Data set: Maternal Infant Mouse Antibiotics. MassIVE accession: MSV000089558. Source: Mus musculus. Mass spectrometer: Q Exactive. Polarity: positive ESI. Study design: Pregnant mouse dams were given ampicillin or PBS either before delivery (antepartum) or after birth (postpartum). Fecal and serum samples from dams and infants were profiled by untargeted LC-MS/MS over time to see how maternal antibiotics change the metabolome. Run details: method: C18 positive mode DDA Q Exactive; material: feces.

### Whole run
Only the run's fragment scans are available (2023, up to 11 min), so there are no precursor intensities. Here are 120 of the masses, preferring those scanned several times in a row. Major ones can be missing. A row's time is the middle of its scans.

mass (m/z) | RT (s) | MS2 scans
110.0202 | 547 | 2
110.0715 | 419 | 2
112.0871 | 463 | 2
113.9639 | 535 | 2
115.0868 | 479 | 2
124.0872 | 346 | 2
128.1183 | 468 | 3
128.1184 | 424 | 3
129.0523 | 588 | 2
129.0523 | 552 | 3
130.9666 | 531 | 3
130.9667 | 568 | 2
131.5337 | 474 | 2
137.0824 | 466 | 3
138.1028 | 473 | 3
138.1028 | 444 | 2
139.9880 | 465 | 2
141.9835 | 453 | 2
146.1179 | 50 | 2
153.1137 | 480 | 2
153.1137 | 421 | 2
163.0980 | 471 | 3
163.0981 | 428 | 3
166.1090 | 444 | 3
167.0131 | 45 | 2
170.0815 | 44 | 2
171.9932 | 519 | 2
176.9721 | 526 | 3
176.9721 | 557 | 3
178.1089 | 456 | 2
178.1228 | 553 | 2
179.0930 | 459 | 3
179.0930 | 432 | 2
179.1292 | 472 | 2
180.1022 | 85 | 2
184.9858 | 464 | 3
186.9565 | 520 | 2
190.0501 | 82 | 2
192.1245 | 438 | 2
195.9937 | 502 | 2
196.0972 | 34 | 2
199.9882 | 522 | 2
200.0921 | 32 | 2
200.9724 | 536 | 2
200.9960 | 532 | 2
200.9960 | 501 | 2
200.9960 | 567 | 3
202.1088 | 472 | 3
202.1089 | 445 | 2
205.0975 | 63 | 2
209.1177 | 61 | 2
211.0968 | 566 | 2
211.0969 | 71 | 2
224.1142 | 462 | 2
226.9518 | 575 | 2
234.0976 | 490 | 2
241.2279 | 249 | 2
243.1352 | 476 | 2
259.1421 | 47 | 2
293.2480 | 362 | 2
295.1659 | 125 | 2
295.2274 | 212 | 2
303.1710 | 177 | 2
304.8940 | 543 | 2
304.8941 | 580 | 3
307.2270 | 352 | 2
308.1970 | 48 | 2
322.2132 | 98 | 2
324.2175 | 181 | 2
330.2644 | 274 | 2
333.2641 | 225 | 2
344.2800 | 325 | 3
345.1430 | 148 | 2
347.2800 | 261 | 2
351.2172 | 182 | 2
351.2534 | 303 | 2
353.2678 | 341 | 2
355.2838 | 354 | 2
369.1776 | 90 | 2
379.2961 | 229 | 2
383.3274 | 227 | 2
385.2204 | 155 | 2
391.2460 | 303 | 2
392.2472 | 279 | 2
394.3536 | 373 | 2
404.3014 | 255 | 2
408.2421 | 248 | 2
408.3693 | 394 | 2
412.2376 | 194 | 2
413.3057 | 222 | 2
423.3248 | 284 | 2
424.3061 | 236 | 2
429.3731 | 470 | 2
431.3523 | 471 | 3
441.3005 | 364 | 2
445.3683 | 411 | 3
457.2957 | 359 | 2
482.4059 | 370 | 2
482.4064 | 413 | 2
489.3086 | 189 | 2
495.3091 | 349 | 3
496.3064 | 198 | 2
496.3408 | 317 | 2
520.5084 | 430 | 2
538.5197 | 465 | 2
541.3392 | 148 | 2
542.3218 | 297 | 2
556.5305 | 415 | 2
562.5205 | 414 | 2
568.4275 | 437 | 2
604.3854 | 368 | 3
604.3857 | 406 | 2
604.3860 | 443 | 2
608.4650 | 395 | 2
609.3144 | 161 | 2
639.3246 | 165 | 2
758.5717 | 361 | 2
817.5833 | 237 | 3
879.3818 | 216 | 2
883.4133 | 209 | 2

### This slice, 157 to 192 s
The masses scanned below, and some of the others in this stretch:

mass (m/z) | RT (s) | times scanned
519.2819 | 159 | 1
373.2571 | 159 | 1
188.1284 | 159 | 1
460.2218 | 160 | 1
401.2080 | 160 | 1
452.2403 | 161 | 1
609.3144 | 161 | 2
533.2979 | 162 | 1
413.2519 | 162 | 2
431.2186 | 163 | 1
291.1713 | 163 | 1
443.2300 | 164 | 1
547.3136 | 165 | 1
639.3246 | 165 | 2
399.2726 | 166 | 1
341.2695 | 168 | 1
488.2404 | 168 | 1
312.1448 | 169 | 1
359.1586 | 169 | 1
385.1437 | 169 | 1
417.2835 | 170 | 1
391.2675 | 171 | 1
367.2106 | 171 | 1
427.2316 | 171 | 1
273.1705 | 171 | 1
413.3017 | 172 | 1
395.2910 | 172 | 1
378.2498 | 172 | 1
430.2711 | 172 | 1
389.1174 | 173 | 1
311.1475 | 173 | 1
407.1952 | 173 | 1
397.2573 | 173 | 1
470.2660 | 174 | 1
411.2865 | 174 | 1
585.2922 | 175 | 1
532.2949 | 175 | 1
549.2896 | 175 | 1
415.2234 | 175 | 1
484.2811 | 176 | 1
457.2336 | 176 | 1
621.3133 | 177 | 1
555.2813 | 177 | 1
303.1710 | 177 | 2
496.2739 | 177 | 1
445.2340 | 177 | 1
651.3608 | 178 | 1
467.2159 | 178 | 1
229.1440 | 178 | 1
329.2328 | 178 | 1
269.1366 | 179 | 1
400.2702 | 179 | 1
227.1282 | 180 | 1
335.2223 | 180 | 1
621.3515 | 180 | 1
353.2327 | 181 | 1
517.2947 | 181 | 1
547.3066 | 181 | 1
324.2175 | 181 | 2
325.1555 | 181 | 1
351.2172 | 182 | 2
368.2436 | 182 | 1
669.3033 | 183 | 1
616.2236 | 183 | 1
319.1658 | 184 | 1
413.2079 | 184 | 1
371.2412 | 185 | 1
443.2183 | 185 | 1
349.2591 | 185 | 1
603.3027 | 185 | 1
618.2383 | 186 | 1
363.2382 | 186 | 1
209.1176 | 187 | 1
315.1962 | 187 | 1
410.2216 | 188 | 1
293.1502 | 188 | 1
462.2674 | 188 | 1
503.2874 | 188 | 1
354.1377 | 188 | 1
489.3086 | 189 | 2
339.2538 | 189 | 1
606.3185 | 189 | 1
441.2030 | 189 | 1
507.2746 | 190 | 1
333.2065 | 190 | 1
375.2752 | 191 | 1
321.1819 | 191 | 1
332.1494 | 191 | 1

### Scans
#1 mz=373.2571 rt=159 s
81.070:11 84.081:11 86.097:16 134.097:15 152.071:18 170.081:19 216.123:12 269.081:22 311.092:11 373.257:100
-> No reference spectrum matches. No confident formula. Low-mass fragments fit 170.081 C8H12NO3+, 152.071 C8H10NO2+, 134.097 C9H12N+, 86.097 C5H12N+, 84.081 C5H10N+, 81.070 C6H9+.

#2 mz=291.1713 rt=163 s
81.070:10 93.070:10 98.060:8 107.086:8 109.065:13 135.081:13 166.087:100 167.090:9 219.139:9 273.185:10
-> Tentative composition C16H23N2O3+.
Peak assignments:
- m/z 81.070 C6H9+
- m/z 93.070 C7H9+ loss of C9H14N2O3
- m/z 98.060 C5H8NO+ loss of C11H15NO2
- m/z 107.086 C8H11+ loss of C8H12N2O3
- m/z 109.065 C7H9O+ loss of C9H14N2O2
- m/z 135.081 C9H11O+ loss of C7H12N2O2
- m/z 166.087 C9H12NO2+ loss of C7H11NO
- m/z 219.139 C14H19O2+ loss of C2H4N2O

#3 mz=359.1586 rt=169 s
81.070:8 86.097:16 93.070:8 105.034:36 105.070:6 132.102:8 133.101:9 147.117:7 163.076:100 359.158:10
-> C17H24N2NaO5+; most likely C17H24N2O5 as [M+Na]+. No structure assigned. This ion alone may not settle the call.
Peak assignments:
- m/z 81.070 C6H9+
- m/z 86.097 C5H12N+
- m/z 93.070 C7H9+
- m/z 105.034 C7H5O+
- m/z 105.070 C8H9+
- m/z 132.102 C6H14NO2+
- m/z 133.101 C10H13+
- m/z 147.117 C11H15+
- m/z 163.076 C10H11O2+ loss of C7H13N2NaO3
- m/z 359.158 C17H24N2NaO5+ (precursor)

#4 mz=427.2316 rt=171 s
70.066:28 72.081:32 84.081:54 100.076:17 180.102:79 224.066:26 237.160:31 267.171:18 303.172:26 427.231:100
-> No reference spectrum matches. No confident formula. Low-mass fragments fit 100.076 C5H10NO+, 84.081 C5H10N+, 72.081 C4H10N+, 70.066 C4H8N+.

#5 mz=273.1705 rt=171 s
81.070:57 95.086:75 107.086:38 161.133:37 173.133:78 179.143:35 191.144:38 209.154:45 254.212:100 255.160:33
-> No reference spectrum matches. No confident formula. Neutral losses: H2O to 255.160, CH2O2 + H2O to 209.154. Low-mass fragments fit 107.086 C8H11+, 95.086 C7H11+, 81.070 C6H9+.

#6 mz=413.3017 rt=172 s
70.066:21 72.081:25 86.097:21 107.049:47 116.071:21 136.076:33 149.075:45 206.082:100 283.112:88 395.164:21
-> C22H41N2O5+; most likely C22H40N2O5 as [M+H]+. No structure assigned.
Peak assignments:
- m/z 70.066 C4H8N+
- m/z 72.081 C4H10N+
- m/z 86.097 C5H12N+
- m/z 107.049 C7H7O+
- m/z 116.071 C5H10NO2+
- m/z 136.076 C8H10NO+
- m/z 206.082 C11H12NO3+

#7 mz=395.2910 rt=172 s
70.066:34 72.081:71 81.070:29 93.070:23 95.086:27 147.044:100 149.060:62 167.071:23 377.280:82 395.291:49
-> Appears at about the same time as scan 6, and together they fit one molecule, C22H40N2O5, as [M+H]+ there and [M+H-H2O]+ here. That would make the ion C22H39N2O4+.
Peak assignments:
- m/z 70.066 C4H8N+
- m/z 72.081 C4H10N+
- m/z 81.070 C6H9+
- m/z 93.070 C7H9+
- m/z 95.086 C7H11+
- m/z 147.044 C9H7O2+
- m/z 149.060 C9H9O2+
- m/z 167.071 C9H11O3+
- m/z 377.280 C22H37N2O3+ loss of H2O
- m/z 395.291 C22H39N2O4+ (precursor)

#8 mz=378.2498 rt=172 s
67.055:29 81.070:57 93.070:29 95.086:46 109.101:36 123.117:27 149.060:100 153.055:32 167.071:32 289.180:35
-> Tentative composition C18H36NO7+.
Peak assignments:
- m/z 67.055 C5H7+
- m/z 81.070 C6H9+
- m/z 93.070 C7H9+
- m/z 95.086 C7H11+
- m/z 109.101 C8H13+
- m/z 123.117 C9H15+
- m/z 149.060 C9H9O2+
- m/z 153.055 C8H9O3+
- m/z 167.071 C9H11O3+
- m/z 289.180 C18H25O3+

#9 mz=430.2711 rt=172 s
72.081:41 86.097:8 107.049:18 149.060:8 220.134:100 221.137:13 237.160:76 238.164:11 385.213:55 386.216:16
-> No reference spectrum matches. Formula candidates: C24H36N3O4+ 0.44. Neutral losses: C2H7N to 385.213. Low-mass fragments fit 107.049 C7H7O+, 86.097 C5H12N+, 72.081 C4H10N+.

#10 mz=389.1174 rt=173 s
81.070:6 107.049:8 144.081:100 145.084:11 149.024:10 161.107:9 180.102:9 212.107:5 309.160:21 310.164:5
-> C19H21N2O5S+; most likely C19H20N2O5S as [M+H]+. No structure assigned.
Candidates for C19H20N2O5S [M+H]+, with the chance of each:
- O=C(CCc1ccc(OS(=O)(=O)O)cc1)NCCc1c[nH]c2ccccc12 (in silico) 0.22
- something else 0.78
Peak assignments:
- m/z 81.070 C6H9+
- m/z 107.049 C7H7O+
- m/z 144.081 C10H10N+
- m/z 149.024 C8H5O3+
- m/z 161.107 C10H13N2+
- m/z 180.102 C10H14NO2+
- m/z 212.107 C14H14NO+ loss of C5H7NO4S
- m/z 309.160 C19H21N2O2+ loss of SO3

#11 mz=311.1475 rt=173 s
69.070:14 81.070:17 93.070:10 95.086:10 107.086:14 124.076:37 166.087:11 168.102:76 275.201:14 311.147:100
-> Tentative composition C14H24NaO6+. A better scan would help confirm this.

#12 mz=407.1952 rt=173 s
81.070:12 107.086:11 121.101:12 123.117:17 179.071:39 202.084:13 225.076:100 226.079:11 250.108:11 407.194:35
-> C22H28N2NaO4+; most likely C22H28N2O4 as [M+Na]+. No structure assigned. This ion alone may not settle the call.
Peak assignments:
- m/z 81.070 C6H9+
- m/z 107.086 C8H11+
- m/z 121.101 C9H13+
- m/z 123.117 C9H15+
- m/z 179.071 C10H11O3+
- m/z 202.084 C10H13NNaO2+
- m/z 225.076 C12H12NNaO2+•
- m/z 250.108 C13H16NO4+ loss of C9H12NNa
- m/z 407.194 C22H28N2NaO4+ (precursor)

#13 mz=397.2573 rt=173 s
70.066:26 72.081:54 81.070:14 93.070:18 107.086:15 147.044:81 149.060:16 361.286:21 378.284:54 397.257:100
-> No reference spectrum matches. No confident formula. Low-mass fragments fit 107.086 C8H11+, 93.070 C7H9+, 81.070 C6H9+, 72.081 C4H10N+, 70.066 C4H8N+.

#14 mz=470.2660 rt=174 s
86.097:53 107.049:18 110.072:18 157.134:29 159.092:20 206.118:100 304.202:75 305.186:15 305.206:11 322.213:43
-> Tentative composition C26H36N3O5+.
Candidates for C26H35N3O5 [M+H]+, with the chance of each:
- O=CNCCCCN(CCCNC(=O)CCc1ccc(O)cc1)C(=O)CCc1ccc(O)cc1 (in silico) 0.13
- something else 0.87
Peak assignments:
- m/z 86.097 C5H12N+
- m/z 107.049 C7H7O+
- m/z 110.072 C5H8N3+
- m/z 157.134 C8H17N2O+
- m/z 159.092 C10H11N2+
- m/z 206.118 C12H16NO2+
- m/z 304.202 C17H26N3O2+ loss of C9H10O3
- m/z 305.186 C17H25N2O3+ loss of C9H11NO2
- m/z 322.213 C17H28N3O3+ loss of C9H8O2

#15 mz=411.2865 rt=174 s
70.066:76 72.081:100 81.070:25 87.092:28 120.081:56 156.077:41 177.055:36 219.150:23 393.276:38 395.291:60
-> Tentative composition C22H39N2O5+. This ion alone may not settle the call.
Peak assignments:
- m/z 70.066 C4H8N+
- m/z 72.081 C4H10N+
- m/z 81.070 C6H9+
- m/z 87.092 C4H11N2+
- m/z 120.081 C8H10N+
- m/z 177.055 C10H9O3+
- m/z 219.150 C13H19N2O+ loss of C9H20O4
- m/z 393.276 C22H37N2O4+ loss of H2O

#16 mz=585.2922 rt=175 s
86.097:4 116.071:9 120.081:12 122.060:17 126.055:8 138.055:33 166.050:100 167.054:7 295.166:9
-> Tentative composition C30H41N4O8+. This ion alone may not settle the call.
Peak assignments:
- m/z 86.097 C5H12N+
- m/z 116.071 C5H10NO2+
- m/z 120.081 C8H10N+
- m/z 122.060 C7H8NO+
- m/z 126.055 C6H8NO2+
- m/z 138.055 C7H8NO2+
- m/z 166.050 C8H8NO3+
- m/z 295.166 C15H23N2O4+

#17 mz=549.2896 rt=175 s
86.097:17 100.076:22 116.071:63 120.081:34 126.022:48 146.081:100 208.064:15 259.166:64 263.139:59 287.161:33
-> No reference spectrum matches. No confident formula. Low-mass fragments fit 146.081 C6H12NO3+, 120.081 C8H10N+, 116.071 C5H10NO2+, 100.076 C5H10NO+, 86.097 C5H12N+.

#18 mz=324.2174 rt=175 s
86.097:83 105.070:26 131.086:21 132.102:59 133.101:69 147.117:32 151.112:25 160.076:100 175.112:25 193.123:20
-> [M+H]+ of C18H29NO4; probably JA-L-Ile, CCC=CCC1C(=O)CCC1CC(=O)NC(C(=O)O)C(C)CC or a near isomer.
Peak assignments:
- m/z 86.097 C5H12N+
- m/z 105.070 C8H9+
- m/z 131.086 C10H11+ loss of C8H19NO4
- m/z 132.102 C6H14NO2+ loss of C12H16O2
- m/z 133.101 C10H13+ loss of C8H17NO4
- m/z 147.117 C11H15+ loss of C7H15NO4
- m/z 151.112 C10H15O+ loss of C8H15NO3
- m/z 160.076 C10H10NO+
- m/z 175.112 C12H15O+ loss of C6H15NO3
- m/z 193.123 C12H17O2+ loss of C6H13NO2

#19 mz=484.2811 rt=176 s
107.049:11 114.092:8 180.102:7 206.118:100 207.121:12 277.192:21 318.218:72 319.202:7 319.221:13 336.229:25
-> Tentatively CC(=O)NCCCCN(CCCNC(=O)CCc1ccc(O)cc1)C(=O)CCc1ccc(O)cc1 (C27H37N3O5, [M+H]+).
Candidates for C27H37N3O5 [M+H]+, with the chance of each:
- CC(=O)NCCCCN(CCCNC(=O)CCc1ccc(O)cc1)C(=O)CCc1ccc(O)cc1 0.65
- something else 0.35
Peak assignments:
- m/z 107.049 C7H7O+
- m/z 114.092 C6H12NO+
- m/z 180.102 C10H14NO2+
- m/z 206.118 C12H16NO2+
- m/z 277.192 C16H25N2O2+
- m/z 318.218 C18H28N3O2+ loss of C9H10O3
- m/z 319.202 C18H27N2O3+ loss of C9H11NO2
- m/z 336.229 C18H30N3O3+ loss of C9H8O2

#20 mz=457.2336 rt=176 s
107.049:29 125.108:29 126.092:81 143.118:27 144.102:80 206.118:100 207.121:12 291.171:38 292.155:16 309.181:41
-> Tentative composition C25H33N2O6+.
Candidates for C25H32N2O6 [M+H]+, with the chance of each:
- O=C(O)CCCN(CCCNC(=O)CCc1ccc(O)cc1)C(=O)CCc1ccc(O)cc1 (in silico) 0.12
- something else 0.88
Peak assignments:
- m/z 107.049 C7H7O+
- m/z 125.108 C7H13N2+
- m/z 126.092 C7H12NO+
- m/z 143.118 C7H15N2O+
- m/z 144.102 C7H14NO2+
- m/z 206.118 C12H16NO2+
- m/z 291.171 C16H23N2O3+ loss of C9H10O3
- m/z 292.155 C16H22NO4+ loss of C9H11NO2
- m/z 309.181 C16H25N2O4+ loss of C9H8O2

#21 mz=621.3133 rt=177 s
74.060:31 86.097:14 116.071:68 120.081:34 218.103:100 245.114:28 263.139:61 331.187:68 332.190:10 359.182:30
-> C30H45N4O10+; most likely C30H44N4O10 as [M+H]+. No structure assigned.
Peak assignments:
- m/z 74.060 C3H8NO+
- m/z 86.097 C5H12N+
- m/z 116.071 C5H10NO2+
- m/z 120.081 C8H10N+
- m/z 218.103 C9H16NO5+
- m/z 245.114 C10H17N2O5+
- m/z 263.139 C14H19N2O3+
- m/z 331.187 C15H27N2O6+
- m/z 359.182 C16H27N2O7+

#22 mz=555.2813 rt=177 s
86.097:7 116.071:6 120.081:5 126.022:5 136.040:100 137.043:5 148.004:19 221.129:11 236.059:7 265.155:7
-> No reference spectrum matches. No confident formula. Low-mass fragments fit 116.071 C5H10NO2+, 86.097 C5H12N+.

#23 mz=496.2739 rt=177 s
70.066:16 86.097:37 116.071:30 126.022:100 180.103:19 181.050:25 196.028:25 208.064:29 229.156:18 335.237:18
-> Tentative composition C26H42NO6S+.
Candidates for C26H41NO6S [M+H]+, with the chance of each:
- CC(=CCC(=O)NCCS(=O)(=O)O)C1CCC2C3C(O)CC4CC(=O)CCC4(C)C3CCC12C 0.20
- CC(CCC(=O)NCCS(=O)(=O)O)C1CCC2C3C=CC4CC(=O)CCC4(C)C3CC(O)C12C (in silico) 0.08
- something else 0.72
Peak assignments:
- m/z 70.066 C4H8N+
- m/z 86.097 C5H12N+
- m/z 116.071 C5H10NO2+
- m/z 126.022 C2H8NO3S+
- m/z 180.103 C10H14NO2+
- m/z 181.050 C9H9O4+
- m/z 196.028 C5H10NO5S+
- m/z 208.064 C7H14NO4S+
- m/z 335.237 C24H31O+

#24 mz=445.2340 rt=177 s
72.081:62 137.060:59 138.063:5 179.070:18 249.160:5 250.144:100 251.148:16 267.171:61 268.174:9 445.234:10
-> Tentatively JBIR-94, COc1cc(CCC(=O)NCCCCNC(=O)CCc2ccc(O)c(OC)c2)ccc1O (C24H32N2O6, [M+H]+).
Candidates for C24H32N2O6 [M+H]+, with the chance of each:
- JBIR-94, COc1cc(CCC(=O)NCCCCNC(=O)CCc2ccc(O)c(OC)c2)ccc1O 0.70
- something else 0.30
Peak assignments:
- m/z 72.081 C4H10N+
- m/z 137.060 C8H9O2+
- m/z 179.070 C10H11O3+
- m/z 249.160 C14H21N2O2+ loss of C10H12O4
- m/z 250.144 C14H20NO3+ loss of C10H13NO3
- m/z 267.171 C14H23N2O3+ loss of C10H10O3
- m/z 445.234 C24H33N2O6+ (precursor)

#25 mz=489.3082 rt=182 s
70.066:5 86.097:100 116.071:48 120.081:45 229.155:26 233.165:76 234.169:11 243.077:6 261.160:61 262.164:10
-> C26H41N4O5+; most likely C26H40N4O5 as [M+H]+. No structure assigned.
Candidates for C26H40N4O5 [M+H]+, with the chance of each:
- CCC(C)C(N)C(=O)NC(Cc1ccccc1)C(=O)NC(C(=O)N1CCCC1C(=O)O)C(C)CC (in silico) 0.09
- CCC(C)C(N)C(=O)NC(Cc1ccccc1)C(=O)NC(CC(C)C)C(=O)N1CCCC1C(=O)O (in silico) 0.03
- CCC(C)C(NC(=O)C(Cc1ccccc1)NC(=O)C(N)CC(C)C)C(=O)N1CCCC1C(=O)O (in silico) 0.03
- something else 0.85
Peak assignments:
- m/z 70.066 C4H8N+
- m/z 86.097 C5H12N+
- m/z 116.071 C5H10NO2+
- m/z 120.081 C8H10N+
- m/z 229.155 C11H21N2O3+
- m/z 233.165 C14H21N2O+
- m/z 243.077 C13H11N2O3+
- m/z 261.160 C15H21N2O2+

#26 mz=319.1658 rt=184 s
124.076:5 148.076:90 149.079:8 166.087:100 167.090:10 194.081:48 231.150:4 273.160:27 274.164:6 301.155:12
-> C17H23N2O4+; most likely C17H22N2O4 as [M+H]+. No structure assigned.
Peak assignments:
- m/z 124.076 C7H10NO+ loss of C10H13NO3
- m/z 148.076 C9H10NO+ loss of C8H13NO3
- m/z 166.087 C9H12NO2+ loss of C8H11NO2
- m/z 194.081 C10H12NO3+ loss of C7H11NO
- m/z 231.150 C14H19N2O+ loss of C3H4O3
- m/z 273.160 C16H21N2O2+ loss of CH2O2
- m/z 301.155 C17H21N2O3+ loss of H2O

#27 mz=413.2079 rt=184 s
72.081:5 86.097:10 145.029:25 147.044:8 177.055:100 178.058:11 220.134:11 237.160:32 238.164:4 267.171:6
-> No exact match. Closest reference: Diferuloyl putrescine, COc1cc(C=CC(=O)NCCCCNC(=O)C=Cc2ccc(O)c(OC)c2)ccc1O ([M+H]+ 441.2020), shifted by -27.9949 (-CO). Ion C23H29N2O5+, neutral C23H28N2O5. The link is tentative.
Peak assignments:
- m/z 145.029 C9H5O2+
- m/z 177.055 C10H9O3+
- m/z 220.134 C13H18NO2+ loss of C10H11NO3
- m/z 237.160 C13H21N2O2+ loss of C10H8O3

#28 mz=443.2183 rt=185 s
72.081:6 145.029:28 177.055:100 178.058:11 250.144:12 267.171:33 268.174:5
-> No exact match. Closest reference: Diferuloyl putrescine, COc1cc(C=CC(=O)NCCCCNC(=O)C=Cc2ccc(O)c(OC)c2)ccc1O ([M+H]+ 441.2020), shifted by +2.0157 (+H2). So [M+H]+ of C24H30N2O6. Probably two more hydrogens (a reduced form); the site is not known. The formula is firmer than the structure.
Peak assignments:
- m/z 145.029 C9H5O2+
- m/z 177.055 C10H9O3+
- m/z 250.144 C14H20NO3+ loss of C10H11NO3
- m/z 267.171 C14H23N2O3+ loss of C10H8O3

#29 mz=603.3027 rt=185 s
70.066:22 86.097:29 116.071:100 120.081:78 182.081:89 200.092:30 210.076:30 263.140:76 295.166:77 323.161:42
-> C30H43N4O9+; most likely C30H42N4O9 as [M+H]+. No structure assigned.
Peak assignments:
- m/z 70.066 C4H8N+
- m/z 86.097 C5H12N+
- m/z 116.071 C5H10NO2+
- m/z 120.081 C8H10N+
- m/z 182.081 C9H12NO3+
- m/z 200.092 C9H14NO4+
- m/z 210.076 C10H12NO4+
- m/z 263.140 C14H19N2O3+
- m/z 295.166 C15H23N2O4+
- m/z 323.161 C16H23N2O5+

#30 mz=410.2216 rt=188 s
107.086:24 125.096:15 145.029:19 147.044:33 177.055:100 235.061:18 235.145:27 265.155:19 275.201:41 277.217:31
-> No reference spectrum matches. No confident formula. Low-mass fragments fit 125.096 C8H13O+, 107.086 C8H11+.

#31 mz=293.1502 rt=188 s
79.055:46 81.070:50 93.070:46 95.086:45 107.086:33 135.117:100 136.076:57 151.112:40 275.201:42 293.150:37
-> Tentative composition C15H21N2O4+. This ion alone may not settle the call.
Peak assignments:
- m/z 79.055 C6H7+
- m/z 81.070 C6H9+
- m/z 93.070 C7H9+
- m/z 95.086 C7H11+ loss of C8H10N2O4
- m/z 107.086 C8H11+ loss of C7H10N2O4
- m/z 135.117 C10H15+ loss of C5H6N2O4
- m/z 136.076 C8H10NO+ loss of C7H11NO3
- m/z 151.112 C10H15O+ loss of C5H6N2O3
- m/z 293.150 C15H21N2O4+ (precursor)

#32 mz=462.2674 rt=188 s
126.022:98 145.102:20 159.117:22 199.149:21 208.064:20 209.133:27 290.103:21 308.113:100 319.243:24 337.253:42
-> Tentative composition C26H40NO4S+.
Peak assignments:
- m/z 126.022 C2H8NO3S+
- m/z 145.102 C11H13+
- m/z 159.117 C12H15+
- m/z 199.149 C15H19+
- m/z 208.064 C7H14NO4S+
- m/z 209.133 C16H17+
- m/z 319.243 C24H31+
- m/z 337.253 C24H33O+ loss of C2H7NO3S

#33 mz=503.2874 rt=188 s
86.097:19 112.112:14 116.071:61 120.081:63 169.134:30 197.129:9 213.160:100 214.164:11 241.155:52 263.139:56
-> Composition C26H39N4O6+; not identified further.
Peak assignments:
- m/z 86.097 C5H12N+
- m/z 112.112 C7H14N+
- m/z 116.071 C5H10NO2+
- m/z 120.081 C8H10N+
- m/z 169.134 C9H17N2O+
- m/z 197.129 C10H17N2O2+
- m/z 213.160 C11H21N2O2+
- m/z 241.155 C12H21N2O3+
- m/z 263.139 C14H19N2O3+

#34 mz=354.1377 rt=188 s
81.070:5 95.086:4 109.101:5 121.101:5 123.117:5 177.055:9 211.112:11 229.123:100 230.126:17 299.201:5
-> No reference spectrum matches. Formula candidates: C17H24NO5S+ 0.20. Low-mass fragments fit 109.101 C8H13+, 81.070 C6H9+.

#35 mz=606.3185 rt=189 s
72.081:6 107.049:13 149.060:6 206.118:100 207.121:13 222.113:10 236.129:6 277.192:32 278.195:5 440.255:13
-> Tentative composition C34H44N3O7+.
Candidates for C34H43N3O7 [M+H]+, with the chance of each:
- O=C(CCc1ccc(O)cc1)NCCCCN(CCCNC(=O)CCc1ccc(O)cc1)C(=O)CCc1ccc(O)c(O)c1 (in silico) 0.06
- O=C(CCc1ccc(O)c(O)c1)NCCCCN(CCCNC(=O)CCc1ccc(O)cc1)C(=O)CCc1ccc(O)cc1 (in silico) 0.04
- something else 0.90
Peak assignments:
- m/z 72.081 C4H10N+
- m/z 107.049 C7H7O+
- m/z 149.060 C9H9O2+
- m/z 206.118 C12H16NO2+
- m/z 222.113 C12H16NO3+
- m/z 236.129 C13H18NO3+
- m/z 277.192 C16H25N2O2+
- m/z 440.255 C25H34N3O4+ loss of C9H10O3

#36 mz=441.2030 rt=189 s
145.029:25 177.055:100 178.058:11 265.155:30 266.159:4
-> [M+H]+, C24H28N2O6, COc1cc(C=CC(=O)NCCCCNC(=O)C=Cc2ccc(O)c(OC)c2)ccc1O, Diferuloyl putrescine [level 2].
Peak assignments:
- m/z 145.029 C9H5O2+
- m/z 177.055 C10H9O3+ feruloyl acylium
- m/z 265.155 C14H21N2O3+ from *NCCCCNC(=O)C=Cc1ccc(O)c(OC)c1

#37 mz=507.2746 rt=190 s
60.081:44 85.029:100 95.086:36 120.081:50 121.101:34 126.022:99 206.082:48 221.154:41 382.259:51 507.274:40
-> C23H43N2O8S+; most likely C23H42N2O8S as [M+H]+. No structure assigned.
Candidates for C23H42N2O8S [M+H]+, with the chance of each:
- C[N+](C)(C)CC(CC(=O)[O-])OC(=O)CCCCCCCC=CCCCC(=O)NCCS(=O)(=O)O (in silico) 0.11
- something else 0.89
Peak assignments:
- m/z 60.081 C3H10N+
- m/z 85.029 C4H5O2+
- m/z 95.086 C7H11+
- m/z 120.081 C8H10N+
- m/z 121.101 C9H13+
- m/z 126.022 C2H8NO3S+
- m/z 206.082 C11H12NO3+
- m/z 221.154 C14H21O2+
- m/z 382.259 C21H36NO5+ loss of C2H7NO3S
- m/z 507.274 C23H43N2O8S+ (precursor)

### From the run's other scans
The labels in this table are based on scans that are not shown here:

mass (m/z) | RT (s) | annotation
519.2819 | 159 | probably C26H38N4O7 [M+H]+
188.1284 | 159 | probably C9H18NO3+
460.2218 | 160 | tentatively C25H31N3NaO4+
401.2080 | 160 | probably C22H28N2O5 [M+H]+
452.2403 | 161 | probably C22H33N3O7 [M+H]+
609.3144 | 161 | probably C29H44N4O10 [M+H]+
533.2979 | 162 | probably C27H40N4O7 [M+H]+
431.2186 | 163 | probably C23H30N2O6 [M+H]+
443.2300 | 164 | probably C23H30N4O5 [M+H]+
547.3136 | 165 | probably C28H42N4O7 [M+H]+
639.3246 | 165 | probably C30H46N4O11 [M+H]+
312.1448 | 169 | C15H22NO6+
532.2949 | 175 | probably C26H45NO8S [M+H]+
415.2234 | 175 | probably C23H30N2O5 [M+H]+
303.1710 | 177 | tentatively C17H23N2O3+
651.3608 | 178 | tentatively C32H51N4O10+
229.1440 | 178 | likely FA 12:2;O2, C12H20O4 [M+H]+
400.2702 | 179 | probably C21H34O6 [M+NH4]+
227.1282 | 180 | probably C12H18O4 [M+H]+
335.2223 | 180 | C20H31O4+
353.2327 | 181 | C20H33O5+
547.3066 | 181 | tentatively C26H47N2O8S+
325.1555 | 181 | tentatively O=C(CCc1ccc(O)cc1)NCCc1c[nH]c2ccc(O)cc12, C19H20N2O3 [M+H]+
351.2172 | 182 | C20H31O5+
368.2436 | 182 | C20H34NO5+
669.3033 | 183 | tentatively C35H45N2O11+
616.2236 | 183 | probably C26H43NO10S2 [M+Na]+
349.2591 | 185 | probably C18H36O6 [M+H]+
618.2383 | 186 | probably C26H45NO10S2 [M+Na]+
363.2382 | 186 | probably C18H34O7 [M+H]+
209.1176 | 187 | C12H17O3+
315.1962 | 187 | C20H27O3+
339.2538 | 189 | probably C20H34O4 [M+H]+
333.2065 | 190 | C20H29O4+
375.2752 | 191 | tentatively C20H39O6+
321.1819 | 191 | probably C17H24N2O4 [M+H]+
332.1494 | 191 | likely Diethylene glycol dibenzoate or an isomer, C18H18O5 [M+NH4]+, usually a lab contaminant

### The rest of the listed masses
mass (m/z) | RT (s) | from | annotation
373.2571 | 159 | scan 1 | not assigned
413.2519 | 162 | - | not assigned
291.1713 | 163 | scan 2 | tentatively C16H23N2O3+
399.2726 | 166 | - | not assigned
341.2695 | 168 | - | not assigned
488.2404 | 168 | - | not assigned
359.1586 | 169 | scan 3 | probably C17H24N2O5 [M+Na]+
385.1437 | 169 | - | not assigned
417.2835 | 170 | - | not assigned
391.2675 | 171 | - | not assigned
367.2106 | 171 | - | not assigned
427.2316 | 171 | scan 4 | not assigned
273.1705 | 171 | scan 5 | not assigned
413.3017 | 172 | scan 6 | probably C22H40N2O5 [M+H]+
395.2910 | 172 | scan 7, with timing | probably [M+H-H2O]+ of the molecule that gives 413.3017 (C22H40N2O5)
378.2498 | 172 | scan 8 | tentatively C18H36NO7+
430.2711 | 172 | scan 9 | not assigned
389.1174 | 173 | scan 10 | probably C19H20N2O5S [M+H]+
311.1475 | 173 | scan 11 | tentatively C14H24NaO6+
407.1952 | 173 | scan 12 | probably C22H28N2O4 [M+Na]+
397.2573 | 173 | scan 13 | not assigned
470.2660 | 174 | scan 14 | tentatively C26H36N3O5+
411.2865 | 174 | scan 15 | tentatively C22H39N2O5+
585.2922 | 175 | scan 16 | tentatively C30H41N4O8+
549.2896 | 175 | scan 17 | not assigned
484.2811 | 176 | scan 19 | tentatively CC(=O)NCCCCN(CCCNC(=O)CCc1ccc(O)cc1)C(=O)CCc1ccc(O)cc1, C27H37N3O5 [M+H]+
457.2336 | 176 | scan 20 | tentatively C25H33N2O6+
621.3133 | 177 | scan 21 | probably C30H44N4O10 [M+H]+
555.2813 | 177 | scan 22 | not assigned
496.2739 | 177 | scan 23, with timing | probably [M+H-2H2O]+ of the molecule that gives 532.2949 (C26H45NO8S)
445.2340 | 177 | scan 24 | tentatively JBIR-94, C24H32N2O6 [M+H]+
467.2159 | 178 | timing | probably [M+Na]+ of the molecule that gives 445.2340 (tentatively JBIR-94)
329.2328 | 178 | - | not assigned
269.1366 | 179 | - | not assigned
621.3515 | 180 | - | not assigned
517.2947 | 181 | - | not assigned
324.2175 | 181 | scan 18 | likely JA-L-Ile or an isomer, C18H29NO4 [M+H]+
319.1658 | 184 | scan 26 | probably C17H22N2O4 [M+H]+
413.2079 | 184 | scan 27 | probably C23H28N2O5 [M+H]+
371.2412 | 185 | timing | probably [M+Na]+ of the molecule that gives 349.2591 (C18H36O6)
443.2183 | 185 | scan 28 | probably C24H30N2O6 [M+H]+
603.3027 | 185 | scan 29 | probably C30H42N4O9 [M+H]+
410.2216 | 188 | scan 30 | not assigned
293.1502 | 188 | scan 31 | tentatively C15H21N2O4+
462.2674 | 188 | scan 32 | tentatively C26H40NO4S+
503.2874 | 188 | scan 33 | C26H39N4O6+
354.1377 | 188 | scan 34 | not assigned
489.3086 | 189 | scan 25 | probably C26H40N4O5 [M+H]+
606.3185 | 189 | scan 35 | tentatively C34H44N3O7+
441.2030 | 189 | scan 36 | putatively Diferuloyl putrescine, C24H28N2O6 [M+H]+
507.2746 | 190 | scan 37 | probably C23H42N2O8S [M+H]+

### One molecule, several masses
- At 172 s, 2 masses probably come from one molecule, C22H40N2O5: 413.3017 [M+H]+ and 395.2910 [M+H-H2O]+.
- At 175 s, 2 masses probably come from one molecule, C26H45NO8S: 532.2949 [M+H]+ and 496.2739 [M+H-2H2O]+.
- At 177 s, 2 masses probably come from one molecule, tentatively JBIR-94 (C24H32N2O6): 445.2340 [M+H]+ and 467.2159 [M+Na]+.
- At 185 s, 2 masses probably come from one molecule, C18H36O6: 349.2591 [M+H]+ and 371.2412 [M+Na]+.